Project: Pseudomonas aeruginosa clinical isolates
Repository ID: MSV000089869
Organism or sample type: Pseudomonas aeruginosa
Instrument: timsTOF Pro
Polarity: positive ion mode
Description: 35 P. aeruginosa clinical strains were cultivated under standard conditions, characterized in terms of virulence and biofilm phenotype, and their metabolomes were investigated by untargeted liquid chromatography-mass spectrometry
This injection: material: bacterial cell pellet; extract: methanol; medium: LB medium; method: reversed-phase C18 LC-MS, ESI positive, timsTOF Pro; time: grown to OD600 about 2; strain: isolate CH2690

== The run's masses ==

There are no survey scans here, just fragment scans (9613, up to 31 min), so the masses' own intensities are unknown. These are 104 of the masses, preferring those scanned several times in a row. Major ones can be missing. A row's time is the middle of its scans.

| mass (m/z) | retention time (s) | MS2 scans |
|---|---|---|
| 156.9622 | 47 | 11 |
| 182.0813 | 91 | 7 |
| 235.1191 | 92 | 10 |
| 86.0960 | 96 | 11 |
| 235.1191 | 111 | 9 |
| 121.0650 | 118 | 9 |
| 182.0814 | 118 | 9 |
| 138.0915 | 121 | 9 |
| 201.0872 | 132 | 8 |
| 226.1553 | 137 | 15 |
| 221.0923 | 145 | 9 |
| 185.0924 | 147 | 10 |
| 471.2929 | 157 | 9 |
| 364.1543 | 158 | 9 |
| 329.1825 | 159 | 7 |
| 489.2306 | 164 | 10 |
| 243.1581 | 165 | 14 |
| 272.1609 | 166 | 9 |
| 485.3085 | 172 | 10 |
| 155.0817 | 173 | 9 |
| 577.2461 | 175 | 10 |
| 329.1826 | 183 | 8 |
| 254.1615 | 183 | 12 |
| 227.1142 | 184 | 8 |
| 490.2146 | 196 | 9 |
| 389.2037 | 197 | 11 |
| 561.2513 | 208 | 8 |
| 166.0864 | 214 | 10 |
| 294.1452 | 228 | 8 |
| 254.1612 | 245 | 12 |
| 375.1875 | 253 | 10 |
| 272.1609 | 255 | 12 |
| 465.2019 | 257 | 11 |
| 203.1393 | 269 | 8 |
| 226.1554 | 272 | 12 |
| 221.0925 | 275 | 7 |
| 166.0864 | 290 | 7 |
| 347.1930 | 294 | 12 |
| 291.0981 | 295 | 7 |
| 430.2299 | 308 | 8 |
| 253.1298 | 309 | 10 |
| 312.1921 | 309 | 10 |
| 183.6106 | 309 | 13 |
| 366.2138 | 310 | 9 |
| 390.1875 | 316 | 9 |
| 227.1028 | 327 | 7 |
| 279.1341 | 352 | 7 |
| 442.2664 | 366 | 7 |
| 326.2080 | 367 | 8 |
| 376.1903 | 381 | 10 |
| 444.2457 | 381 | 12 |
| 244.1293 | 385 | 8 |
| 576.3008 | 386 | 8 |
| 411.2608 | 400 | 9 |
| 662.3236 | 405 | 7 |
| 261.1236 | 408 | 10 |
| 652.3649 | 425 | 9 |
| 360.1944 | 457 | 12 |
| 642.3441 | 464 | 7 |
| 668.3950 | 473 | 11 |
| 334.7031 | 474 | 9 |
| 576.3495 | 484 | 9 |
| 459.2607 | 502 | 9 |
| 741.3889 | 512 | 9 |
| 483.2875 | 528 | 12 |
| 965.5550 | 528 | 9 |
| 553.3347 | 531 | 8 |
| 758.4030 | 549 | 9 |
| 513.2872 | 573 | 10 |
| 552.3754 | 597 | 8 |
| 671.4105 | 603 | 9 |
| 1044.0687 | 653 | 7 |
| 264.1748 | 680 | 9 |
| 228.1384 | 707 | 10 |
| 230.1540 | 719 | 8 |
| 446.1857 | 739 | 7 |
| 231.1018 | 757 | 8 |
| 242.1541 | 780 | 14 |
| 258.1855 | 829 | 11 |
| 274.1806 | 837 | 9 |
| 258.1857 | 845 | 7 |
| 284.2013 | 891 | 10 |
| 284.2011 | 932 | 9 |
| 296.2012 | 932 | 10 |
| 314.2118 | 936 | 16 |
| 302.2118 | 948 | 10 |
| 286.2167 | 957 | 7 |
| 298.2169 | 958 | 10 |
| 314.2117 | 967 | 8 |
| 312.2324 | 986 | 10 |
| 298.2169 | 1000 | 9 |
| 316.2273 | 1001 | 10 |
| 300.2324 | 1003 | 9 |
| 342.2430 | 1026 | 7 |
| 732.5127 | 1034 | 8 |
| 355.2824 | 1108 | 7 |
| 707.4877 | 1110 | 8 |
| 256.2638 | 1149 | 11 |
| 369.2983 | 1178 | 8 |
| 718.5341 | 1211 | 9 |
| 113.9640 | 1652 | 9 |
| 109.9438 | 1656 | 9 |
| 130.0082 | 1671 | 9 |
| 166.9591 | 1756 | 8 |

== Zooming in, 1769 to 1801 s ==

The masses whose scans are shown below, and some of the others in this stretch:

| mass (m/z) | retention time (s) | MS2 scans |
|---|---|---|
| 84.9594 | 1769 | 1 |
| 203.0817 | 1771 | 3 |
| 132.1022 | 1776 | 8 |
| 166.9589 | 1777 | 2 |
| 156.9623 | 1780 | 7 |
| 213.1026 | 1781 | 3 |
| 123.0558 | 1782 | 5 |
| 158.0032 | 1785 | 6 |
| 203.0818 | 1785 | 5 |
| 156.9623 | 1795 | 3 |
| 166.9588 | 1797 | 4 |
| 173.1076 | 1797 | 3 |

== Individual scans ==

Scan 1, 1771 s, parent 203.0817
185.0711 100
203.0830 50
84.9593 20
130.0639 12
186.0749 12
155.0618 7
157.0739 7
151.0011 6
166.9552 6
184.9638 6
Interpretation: [M+H]+ of C11H10N2O2; best candidate, uncertain: Vasicinone, O=c1c2ccccc2nc2n1CCC2O. A better scan would help confirm this.
Annotated peaks: 203.0830: C11H11N2O2+ (precursor); 185.0711: C11H9N2O+ loss of H2O
Possible structures for C11H10N2O2 [M+H]+ (probability): Vasicinone, O=c1c2ccccc2nc2n1CCC2O 54%; not listed 46%

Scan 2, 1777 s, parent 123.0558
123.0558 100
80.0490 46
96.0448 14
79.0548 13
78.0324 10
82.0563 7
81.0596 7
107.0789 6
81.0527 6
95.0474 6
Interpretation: Ion C6H7N2O+, likely [M+H]+ of C6H6N2O; structure open.

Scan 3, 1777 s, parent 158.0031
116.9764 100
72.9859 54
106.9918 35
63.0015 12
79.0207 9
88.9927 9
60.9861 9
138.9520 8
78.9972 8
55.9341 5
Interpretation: Likely inorganic or metal-containing ion.

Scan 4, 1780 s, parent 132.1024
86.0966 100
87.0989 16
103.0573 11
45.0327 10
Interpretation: Likely Isoleucine, CCC(C)C(N)C(=O)O or a close isomer (C6H13NO2, [M+H]+). A better scan would help confirm this.
Annotated peaks: 86.0966: C5H12N+ loss of CH2O2; 45.0327: C2H5O+ loss of C4H9NO

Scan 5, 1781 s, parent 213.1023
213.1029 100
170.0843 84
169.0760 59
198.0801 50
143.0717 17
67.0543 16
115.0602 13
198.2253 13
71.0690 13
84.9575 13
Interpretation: Ion C13H13N2O+, likely [M+H]+ of C13H12N2O; structure open.

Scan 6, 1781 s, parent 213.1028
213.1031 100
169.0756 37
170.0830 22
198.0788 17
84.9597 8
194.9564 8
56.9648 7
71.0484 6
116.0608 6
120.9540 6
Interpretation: Ion C13H13N2O+, likely [M+H]+ of C13H12N2O; structure open.

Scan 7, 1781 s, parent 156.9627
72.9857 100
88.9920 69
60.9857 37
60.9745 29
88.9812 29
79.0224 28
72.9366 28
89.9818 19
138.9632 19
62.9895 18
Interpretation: Likely inorganic or metal-containing ion.

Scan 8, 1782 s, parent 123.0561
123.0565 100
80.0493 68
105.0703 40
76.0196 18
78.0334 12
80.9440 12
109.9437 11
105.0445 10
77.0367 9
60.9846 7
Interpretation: [M+H]+ of C6H6N2O; best candidate, uncertain: Nicotinamide, NC(=O)c1cccnc1.

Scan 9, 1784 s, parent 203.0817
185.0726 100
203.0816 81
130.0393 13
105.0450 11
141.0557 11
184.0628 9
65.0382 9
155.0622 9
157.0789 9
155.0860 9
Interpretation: Composition C11H11N2O2+; not identified further.

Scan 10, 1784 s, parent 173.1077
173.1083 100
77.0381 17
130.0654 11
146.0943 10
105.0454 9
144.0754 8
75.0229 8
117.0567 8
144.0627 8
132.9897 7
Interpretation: Composition C11H13N2+; not identified further.

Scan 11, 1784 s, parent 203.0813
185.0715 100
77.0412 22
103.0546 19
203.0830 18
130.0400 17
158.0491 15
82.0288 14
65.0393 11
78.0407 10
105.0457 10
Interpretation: [M+H]+ of C11H10N2O2; best candidate, uncertain: Vasicinone, O=c1c2ccccc2nc2n1CCC2O. Likely class: Diazanaphthalenes.
Annotated peaks: 203.0830: C11H11N2O2+ (precursor); 185.0715: C11H9N2O+ loss of H2O; 105.0457: C6H5N2+ loss of C5H6O2; 103.0546: C8H7+; 82.0288: C4H4NO+; 65.0393: C5H5+
Possible structures for C11H10N2O2 [M+H]+ (probability): Vasicinone, O=c1c2ccccc2nc2n1CCC2O 61%; not listed 39%

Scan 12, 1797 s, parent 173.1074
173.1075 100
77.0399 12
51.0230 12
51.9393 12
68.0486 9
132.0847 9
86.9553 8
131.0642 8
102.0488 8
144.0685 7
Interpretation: Best ion formula, uncertain: C11H13N2+.

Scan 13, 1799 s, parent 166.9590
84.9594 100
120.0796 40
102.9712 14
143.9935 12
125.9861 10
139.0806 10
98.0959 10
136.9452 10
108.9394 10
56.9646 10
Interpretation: Likely inorganic or metal-containing ion. A better scan would help confirm this.

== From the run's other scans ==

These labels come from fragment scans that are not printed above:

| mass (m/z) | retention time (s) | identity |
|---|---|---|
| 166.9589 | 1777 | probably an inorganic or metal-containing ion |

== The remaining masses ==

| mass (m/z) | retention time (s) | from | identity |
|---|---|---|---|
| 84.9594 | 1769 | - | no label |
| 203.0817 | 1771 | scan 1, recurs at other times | tentatively Vasicinone, C11H10N2O2 [M+H]+ (perhaps background, or a peak's tail) |
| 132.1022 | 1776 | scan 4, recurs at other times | likely Isoleucine or an isomer, C6H13NO2 [M+H]+ (perhaps background, or a peak's tail) |
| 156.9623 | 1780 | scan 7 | probably an inorganic or metal-containing ion |
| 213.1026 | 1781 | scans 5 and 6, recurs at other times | probably C13H12N2O [M+H]+ (perhaps background, or a peak's tail) |
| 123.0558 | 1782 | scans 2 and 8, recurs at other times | tentatively Nicotinamide, C6H6N2O [M+H]+ (perhaps background, or a peak's tail) |
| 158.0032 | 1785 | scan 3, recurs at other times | probably an inorganic or metal-containing ion (perhaps background, or a peak's tail) |
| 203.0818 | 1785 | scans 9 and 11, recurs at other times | tentatively Vasicinone, C11H10N2O2 [M+H]+ (perhaps background, or a peak's tail) |
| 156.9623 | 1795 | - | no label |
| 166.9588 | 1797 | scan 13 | probably an inorganic or metal-containing ion |
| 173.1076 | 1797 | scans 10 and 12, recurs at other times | probably C11H13N2+ (perhaps background, or a peak's tail) |